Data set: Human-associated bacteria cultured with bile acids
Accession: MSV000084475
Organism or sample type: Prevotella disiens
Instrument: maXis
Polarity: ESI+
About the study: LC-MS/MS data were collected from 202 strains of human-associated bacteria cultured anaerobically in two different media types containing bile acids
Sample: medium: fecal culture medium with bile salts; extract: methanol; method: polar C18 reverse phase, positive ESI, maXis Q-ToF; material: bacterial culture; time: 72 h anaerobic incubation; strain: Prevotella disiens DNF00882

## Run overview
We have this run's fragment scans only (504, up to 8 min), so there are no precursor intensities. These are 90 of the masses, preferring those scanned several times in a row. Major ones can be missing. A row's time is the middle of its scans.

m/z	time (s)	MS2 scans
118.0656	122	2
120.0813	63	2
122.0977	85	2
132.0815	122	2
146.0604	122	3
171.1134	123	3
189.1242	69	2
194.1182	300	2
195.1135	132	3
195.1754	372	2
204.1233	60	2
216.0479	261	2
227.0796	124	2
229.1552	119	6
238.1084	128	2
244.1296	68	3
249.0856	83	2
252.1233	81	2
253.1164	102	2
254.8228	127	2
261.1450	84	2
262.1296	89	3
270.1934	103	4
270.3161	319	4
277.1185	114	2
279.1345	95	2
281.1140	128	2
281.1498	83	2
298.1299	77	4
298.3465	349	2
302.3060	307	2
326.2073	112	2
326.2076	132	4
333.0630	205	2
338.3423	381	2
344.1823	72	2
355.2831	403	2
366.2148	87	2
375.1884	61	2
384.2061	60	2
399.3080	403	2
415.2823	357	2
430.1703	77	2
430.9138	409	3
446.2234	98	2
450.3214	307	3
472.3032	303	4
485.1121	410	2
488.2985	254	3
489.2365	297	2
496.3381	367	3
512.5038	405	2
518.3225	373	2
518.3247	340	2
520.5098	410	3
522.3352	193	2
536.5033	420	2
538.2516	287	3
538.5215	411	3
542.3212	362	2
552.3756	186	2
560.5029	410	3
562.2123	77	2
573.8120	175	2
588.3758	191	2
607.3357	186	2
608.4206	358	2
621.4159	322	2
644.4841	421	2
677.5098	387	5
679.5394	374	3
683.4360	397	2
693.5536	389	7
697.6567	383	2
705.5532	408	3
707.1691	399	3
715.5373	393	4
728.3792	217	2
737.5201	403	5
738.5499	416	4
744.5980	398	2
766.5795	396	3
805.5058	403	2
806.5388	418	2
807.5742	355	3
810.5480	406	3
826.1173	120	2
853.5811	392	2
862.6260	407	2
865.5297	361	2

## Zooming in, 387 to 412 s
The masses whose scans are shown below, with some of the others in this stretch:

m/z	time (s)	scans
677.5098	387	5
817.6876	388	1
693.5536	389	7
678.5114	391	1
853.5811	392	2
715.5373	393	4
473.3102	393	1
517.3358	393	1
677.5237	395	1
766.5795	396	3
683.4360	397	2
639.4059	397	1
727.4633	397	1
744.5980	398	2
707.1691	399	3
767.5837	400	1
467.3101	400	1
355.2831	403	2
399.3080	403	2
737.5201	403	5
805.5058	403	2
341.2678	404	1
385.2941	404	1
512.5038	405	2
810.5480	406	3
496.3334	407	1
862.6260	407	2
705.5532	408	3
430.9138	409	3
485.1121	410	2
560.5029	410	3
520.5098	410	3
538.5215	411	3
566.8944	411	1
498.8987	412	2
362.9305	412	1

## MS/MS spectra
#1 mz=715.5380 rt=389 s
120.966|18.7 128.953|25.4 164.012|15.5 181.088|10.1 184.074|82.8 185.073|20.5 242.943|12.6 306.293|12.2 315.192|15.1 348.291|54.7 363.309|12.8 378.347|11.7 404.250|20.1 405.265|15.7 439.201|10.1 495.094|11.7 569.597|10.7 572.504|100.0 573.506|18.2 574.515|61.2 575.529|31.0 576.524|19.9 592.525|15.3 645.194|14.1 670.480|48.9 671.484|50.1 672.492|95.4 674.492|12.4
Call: Ion formula C37H77N2NaO7P+; adduct and structure open. Estimated probability 0.92. Likely class: Organic phosphoric acids and derivatives. A better scan would help confirm this.
Annotated peaks:
  672.492: C35H72NNaO7P+ loss of C2H5N
  670.480: C35H70NNaO7P+ loss of C2H7N
  574.515: C35H69NNaO3+ loss of C2H8NO4P
  569.597: C36H77N2O2+ loss of CNaO5P
  348.291: C22H38NO2+

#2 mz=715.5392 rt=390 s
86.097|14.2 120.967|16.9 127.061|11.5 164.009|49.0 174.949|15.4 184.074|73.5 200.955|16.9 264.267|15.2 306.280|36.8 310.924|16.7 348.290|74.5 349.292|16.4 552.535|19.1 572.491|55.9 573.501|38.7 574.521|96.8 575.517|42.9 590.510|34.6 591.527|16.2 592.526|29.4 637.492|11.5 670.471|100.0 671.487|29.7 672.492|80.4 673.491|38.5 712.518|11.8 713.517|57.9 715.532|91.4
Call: Losses from the precursor: C3H6 to 673.491, C6H6 to 637.492, C2H8NO4P to 574.521. Low-mass fragments fit 86.097 C5H12N+.

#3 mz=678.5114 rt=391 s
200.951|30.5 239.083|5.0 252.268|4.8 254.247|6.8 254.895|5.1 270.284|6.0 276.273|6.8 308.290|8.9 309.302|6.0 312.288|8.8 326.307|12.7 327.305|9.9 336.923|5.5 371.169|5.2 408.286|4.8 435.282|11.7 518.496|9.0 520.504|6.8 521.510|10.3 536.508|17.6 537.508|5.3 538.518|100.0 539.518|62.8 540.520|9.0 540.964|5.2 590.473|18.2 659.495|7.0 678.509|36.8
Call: Ion C36H73NO8P+, likely [M+H]+ of C36H72NO8P; structure open. A better scan would help confirm this. Estimated probability 0.73.
Annotated peaks:
  678.509: C36H73NO8P+ precursor
  538.518: C34H68NO3+ loss of C2H5O5P
  536.508: C34H66NO3+ loss of C2H7O5P
  518.496: C34H64NO2+
  408.286: C20H43NO5P+
  327.305: C24H39+
  326.307: C20H40NO2+
  252.268: C17H34N+
  239.083: C12H16O3P+

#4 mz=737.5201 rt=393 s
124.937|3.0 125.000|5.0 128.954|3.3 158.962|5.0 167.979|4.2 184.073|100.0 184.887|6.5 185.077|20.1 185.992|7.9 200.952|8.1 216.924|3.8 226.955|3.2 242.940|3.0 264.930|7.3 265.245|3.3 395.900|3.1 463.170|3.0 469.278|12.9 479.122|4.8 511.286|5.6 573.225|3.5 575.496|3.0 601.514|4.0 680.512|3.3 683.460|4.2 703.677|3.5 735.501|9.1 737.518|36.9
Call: Tentatively the lipid SM 36:6;O3 (C41H73N2O7P, [M+H]+). Estimated probability 0.59.
Annotated peaks:
  737.518: C41H74N2O7P+ precursor
  511.286: C27H44O7P+
  184.073: C5H15NO4P+
  125.000: C2H6O4P+

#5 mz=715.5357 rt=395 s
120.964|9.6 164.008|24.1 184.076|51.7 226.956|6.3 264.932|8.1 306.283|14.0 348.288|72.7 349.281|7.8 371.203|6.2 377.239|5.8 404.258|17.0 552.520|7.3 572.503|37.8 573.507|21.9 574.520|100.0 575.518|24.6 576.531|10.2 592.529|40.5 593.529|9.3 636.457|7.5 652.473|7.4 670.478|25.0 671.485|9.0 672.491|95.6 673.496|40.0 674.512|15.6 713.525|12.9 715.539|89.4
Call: Ion formula C37H77N2NaO7P+; adduct and structure open. Estimated probability 0.96. Likely class: Organic phosphoric acids and derivatives. A better scan would help confirm this.
Annotated peaks:
  715.539: C37H77N2NaO7P+ precursor
  672.491: C35H72NNaO7P+ loss of C2H5N
  670.478: C35H70NNaO7P+ loss of C2H7N
  592.529: C35H71NNaO4+ loss of C2H6NO3P
  576.531: C35H71NNaO3+ loss of C2H6NO4P
  574.520: C35H69NNaO3+ loss of C2H8NO4P
  404.258: C20H39NO5P+
  349.281: C19H38N2NaO2+
  184.076: C12H10NO+
  164.008: C2H8NNaO4P+

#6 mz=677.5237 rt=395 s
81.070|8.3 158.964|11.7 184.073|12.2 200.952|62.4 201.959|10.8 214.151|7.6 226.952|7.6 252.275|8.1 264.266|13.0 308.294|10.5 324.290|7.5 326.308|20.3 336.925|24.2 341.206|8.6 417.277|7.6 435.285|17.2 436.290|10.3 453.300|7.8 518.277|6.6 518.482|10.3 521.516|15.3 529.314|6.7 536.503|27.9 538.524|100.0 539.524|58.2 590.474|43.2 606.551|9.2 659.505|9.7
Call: Ion formula C36H74N2O7P+; adduct and structure open. A better scan would help confirm this. Estimated probability 0.96.
Annotated peaks:
  538.524: C34H68NO3+ loss of C2H6NO4P
  536.503: C34H66NO3+ loss of C2H8NO4P
  453.300: C22H46O7P+
  417.277: C22H42O5P+
  326.308: C20H40NO2+
  324.290: C20H38NO2+
  308.294: C20H38NO+
  184.073: C5H15NO4P+
  81.070: C6H9+

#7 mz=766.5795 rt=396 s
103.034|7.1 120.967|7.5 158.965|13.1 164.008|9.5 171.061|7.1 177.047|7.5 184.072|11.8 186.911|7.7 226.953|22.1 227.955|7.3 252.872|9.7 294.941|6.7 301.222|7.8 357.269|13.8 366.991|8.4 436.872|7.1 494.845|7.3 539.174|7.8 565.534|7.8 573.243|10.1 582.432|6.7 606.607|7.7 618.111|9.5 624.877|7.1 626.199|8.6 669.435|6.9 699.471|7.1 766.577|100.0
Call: Best ion formula, uncertain: C44H81NO7P+. A better scan would help confirm this.

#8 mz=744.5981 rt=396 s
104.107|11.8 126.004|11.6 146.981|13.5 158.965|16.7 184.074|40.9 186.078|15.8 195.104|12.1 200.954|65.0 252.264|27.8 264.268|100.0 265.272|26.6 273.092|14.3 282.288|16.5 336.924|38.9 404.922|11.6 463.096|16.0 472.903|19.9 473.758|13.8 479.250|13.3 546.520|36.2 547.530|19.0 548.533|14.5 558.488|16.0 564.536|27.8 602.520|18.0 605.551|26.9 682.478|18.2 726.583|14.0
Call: Losses from the precursor: C6H12O6 to 564.536. Low-mass fragments fit 104.107 C5H14NO+.

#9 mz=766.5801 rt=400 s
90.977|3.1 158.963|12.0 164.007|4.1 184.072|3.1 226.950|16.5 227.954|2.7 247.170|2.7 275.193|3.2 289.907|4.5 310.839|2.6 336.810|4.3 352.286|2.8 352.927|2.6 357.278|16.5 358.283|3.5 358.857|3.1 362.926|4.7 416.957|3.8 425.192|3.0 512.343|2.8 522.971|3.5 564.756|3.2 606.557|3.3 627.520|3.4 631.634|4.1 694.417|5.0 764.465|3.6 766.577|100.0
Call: Best ion formula, uncertain: C44H81NO7P+. A better scan would help confirm this.

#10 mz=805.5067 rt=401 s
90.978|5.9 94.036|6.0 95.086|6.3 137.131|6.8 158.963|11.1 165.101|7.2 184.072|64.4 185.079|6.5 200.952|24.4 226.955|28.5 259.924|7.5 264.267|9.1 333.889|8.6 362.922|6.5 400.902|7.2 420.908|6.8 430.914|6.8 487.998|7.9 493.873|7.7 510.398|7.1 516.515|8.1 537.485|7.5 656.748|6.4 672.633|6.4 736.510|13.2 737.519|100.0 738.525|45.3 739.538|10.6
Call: Low-mass fragments fit 95.086 C7H11+.

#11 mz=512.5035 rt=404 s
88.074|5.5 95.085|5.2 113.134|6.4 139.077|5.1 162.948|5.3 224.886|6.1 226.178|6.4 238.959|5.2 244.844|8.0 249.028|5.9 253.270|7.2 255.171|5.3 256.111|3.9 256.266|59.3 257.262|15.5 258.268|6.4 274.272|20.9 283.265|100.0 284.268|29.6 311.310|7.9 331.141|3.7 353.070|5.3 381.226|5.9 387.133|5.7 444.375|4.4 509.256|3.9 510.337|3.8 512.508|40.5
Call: Ion formula C32H66NO3+; adduct and structure open. A better scan would help confirm this. Estimated probability 0.94.
Annotated peaks:
  512.508: C32H66NO3+ precursor
  283.265: C18H35O2+
  256.266: C16H34NO+
  113.134: C8H17+
  95.085: C7H11+

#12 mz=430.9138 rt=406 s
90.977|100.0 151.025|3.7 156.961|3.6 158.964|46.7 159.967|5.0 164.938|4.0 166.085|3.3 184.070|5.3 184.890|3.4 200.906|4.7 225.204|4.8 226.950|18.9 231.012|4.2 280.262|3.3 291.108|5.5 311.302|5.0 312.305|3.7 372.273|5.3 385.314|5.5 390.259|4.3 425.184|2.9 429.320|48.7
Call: Likely salt cluster ion. Estimated probability 0.80.

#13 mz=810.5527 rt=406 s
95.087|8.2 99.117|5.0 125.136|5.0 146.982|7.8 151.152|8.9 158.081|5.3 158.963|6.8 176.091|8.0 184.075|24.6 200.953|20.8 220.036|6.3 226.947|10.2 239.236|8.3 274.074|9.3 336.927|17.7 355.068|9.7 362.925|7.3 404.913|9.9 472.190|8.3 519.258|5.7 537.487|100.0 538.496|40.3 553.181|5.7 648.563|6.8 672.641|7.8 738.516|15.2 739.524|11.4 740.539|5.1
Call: Low-mass fragments fit 99.117 C7H15+, 95.087 C7H11+.

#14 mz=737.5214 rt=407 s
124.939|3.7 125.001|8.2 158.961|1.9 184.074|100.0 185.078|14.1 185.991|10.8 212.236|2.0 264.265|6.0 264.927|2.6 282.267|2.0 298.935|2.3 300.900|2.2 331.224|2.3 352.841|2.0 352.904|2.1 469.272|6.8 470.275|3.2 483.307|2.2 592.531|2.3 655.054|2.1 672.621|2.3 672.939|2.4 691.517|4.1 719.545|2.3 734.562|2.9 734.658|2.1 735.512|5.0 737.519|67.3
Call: Ion C41H74N2O7P+, likely [M+H]+ of C41H73N2O7P; structure open. Estimated probability 0.76. Likely class: Sphingolipids.
Annotated peaks:
  737.519: C41H74N2O7P+ precursor
  691.517: C40H72N2O5P+ loss of CH2O2
  469.272: C25H42O6P+
  184.074: C5H15NO4P+
  125.001: C2H6O4P+

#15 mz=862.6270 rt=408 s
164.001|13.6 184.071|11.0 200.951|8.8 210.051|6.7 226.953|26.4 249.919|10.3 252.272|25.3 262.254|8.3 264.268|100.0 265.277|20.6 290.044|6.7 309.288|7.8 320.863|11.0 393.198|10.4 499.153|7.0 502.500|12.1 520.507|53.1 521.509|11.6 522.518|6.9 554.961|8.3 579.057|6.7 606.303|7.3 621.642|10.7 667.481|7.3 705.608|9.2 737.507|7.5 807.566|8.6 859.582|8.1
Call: Ion C46H88NO13+, likely [M+H]+ of C46H87NO13; structure open. Estimated probability 0.82. Likely class: Sphingolipids.
Annotated peaks:
  737.507: C38H73O13+ loss of C8H15N
  705.608: C44H81O6+ loss of C2H7NO7
  520.507: C34H66NO2+
  502.500: C34H64NO+
  264.268: C18H34N+
  262.254: C18H32N+

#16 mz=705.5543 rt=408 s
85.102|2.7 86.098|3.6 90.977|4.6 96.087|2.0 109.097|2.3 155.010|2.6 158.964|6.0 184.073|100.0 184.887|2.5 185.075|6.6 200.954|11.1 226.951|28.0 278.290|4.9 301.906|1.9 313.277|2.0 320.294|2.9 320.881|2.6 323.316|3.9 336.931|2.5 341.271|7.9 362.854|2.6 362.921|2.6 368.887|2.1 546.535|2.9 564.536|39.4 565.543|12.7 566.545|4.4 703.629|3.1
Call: Best ion formula, uncertain: C38H78N2O7P+. Estimated probability 0.78.
Annotated peaks:
  564.536: C36H70NO3+ loss of C2H8NO4P
  184.073: C5H15NO4P+

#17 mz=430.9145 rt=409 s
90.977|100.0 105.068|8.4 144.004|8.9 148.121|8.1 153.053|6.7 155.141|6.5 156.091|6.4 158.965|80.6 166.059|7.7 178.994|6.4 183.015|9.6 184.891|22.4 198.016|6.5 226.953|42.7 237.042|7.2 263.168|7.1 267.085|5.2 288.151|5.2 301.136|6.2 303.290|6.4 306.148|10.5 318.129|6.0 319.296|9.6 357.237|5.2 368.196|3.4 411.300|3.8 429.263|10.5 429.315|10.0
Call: Likely salt cluster ion. Estimated probability 0.80.

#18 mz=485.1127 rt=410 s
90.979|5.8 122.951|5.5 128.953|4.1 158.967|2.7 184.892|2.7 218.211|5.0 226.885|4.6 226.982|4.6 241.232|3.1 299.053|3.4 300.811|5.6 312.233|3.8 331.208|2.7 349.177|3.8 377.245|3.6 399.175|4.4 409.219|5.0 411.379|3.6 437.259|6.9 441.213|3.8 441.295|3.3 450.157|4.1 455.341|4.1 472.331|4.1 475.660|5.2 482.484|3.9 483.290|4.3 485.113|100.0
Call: Ion formula C23H21F3N2NaO3S+; adduct and structure open. This ion alone may not settle the call.

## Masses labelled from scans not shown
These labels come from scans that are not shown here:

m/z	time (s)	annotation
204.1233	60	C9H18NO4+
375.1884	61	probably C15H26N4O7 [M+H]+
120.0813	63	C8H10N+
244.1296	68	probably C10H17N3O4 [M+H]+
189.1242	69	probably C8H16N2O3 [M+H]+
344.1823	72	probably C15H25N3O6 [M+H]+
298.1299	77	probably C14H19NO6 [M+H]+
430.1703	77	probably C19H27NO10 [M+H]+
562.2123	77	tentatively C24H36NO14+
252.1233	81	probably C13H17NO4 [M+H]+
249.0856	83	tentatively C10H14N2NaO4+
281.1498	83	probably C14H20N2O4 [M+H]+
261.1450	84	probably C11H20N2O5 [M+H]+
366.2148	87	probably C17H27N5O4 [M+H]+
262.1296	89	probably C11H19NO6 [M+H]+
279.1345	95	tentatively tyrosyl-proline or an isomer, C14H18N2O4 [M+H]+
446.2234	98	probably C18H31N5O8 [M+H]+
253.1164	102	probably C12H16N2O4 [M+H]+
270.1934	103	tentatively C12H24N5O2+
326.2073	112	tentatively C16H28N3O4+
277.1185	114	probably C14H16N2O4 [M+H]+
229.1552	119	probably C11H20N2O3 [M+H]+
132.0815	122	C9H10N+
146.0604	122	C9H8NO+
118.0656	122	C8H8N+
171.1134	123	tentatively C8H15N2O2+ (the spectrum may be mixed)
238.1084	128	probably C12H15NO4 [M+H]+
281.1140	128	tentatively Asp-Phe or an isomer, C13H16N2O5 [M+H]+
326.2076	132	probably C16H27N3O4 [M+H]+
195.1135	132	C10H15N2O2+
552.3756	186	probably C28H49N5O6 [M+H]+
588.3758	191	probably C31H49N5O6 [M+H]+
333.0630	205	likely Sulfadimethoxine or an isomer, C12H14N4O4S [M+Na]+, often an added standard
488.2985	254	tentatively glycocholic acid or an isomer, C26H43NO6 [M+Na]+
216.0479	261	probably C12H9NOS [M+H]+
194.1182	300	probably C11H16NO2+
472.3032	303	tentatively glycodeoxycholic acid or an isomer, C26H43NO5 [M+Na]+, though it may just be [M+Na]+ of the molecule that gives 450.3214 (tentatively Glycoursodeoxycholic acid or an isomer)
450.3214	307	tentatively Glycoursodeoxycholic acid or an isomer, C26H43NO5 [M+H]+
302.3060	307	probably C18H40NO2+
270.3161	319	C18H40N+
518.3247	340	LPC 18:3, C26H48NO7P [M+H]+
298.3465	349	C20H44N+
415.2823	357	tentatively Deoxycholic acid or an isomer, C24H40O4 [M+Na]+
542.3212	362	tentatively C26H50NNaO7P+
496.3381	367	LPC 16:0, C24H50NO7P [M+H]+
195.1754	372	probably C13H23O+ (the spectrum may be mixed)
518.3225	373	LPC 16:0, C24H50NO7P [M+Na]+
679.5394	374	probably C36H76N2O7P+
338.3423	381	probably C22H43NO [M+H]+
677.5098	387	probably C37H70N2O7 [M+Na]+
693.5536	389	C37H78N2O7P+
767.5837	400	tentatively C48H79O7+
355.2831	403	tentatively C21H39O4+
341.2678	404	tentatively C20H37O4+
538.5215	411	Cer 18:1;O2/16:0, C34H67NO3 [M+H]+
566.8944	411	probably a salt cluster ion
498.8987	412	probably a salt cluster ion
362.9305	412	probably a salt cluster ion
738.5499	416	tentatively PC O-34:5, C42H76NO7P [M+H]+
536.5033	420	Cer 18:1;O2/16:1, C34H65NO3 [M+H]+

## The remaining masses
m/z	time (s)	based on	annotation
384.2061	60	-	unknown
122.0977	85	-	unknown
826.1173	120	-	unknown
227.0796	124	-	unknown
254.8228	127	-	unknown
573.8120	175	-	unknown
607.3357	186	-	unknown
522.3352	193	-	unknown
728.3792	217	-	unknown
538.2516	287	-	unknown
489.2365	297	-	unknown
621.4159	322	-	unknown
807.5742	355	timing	probably [2M+Na]+ of the molecule that gives 415.2823 (tentatively Deoxycholic acid or an isomer)
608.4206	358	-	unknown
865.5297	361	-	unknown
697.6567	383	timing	probably [2M+Na]+ of the molecule that gives 338.3423 (C22H43NO)
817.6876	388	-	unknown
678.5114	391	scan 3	probably C36H72NO8P [M+H]+
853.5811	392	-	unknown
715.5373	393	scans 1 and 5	probably C37H77N2NaO7P+
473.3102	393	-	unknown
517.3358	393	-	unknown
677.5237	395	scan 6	probably C36H74N2O7P+
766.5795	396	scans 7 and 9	tentatively C44H81NO7P+
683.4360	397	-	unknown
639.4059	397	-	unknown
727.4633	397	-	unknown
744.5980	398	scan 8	unknown
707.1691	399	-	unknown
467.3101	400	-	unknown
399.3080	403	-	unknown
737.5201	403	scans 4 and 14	tentatively SM 36:6;O3, C41H73N2O7P [M+H]+
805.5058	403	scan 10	unknown
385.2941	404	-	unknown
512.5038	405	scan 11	probably C32H66NO3+
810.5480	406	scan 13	unknown
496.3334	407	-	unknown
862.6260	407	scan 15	probably C46H87NO13 [M+H]+
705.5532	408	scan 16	tentatively C38H78N2O7P+
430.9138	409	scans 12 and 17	probably a salt cluster ion
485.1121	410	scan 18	probably C23H21F3N2NaO3S+
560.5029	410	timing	probably [M+Na]+ of the molecule that gives 538.5215 (Cer 18:1;O2/16:0)
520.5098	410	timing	probably [M+H-H2O]+ of the molecule that gives 538.5215 (Cer 18:1;O2/16:0)
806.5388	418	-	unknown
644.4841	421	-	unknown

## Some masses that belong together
- At 357 s, 2 masses probably come from one molecule, tentatively Deoxycholic acid or an isomer (C24H40O4): 415.2823 [M+Na]+ and 807.5742 [2M+Na]+.
- At 381 s, 2 masses probably come from one molecule, C22H43NO: 338.3423 [M+H]+ and 697.6567 [2M+Na]+.
- At 411 s, 3 masses probably come from one molecule, Cer 18:1;O2/16:0 (C34H67NO3): 538.5215 [M+H]+, 560.5029 [M+Na]+ and 520.5098 [M+H-H2O]+.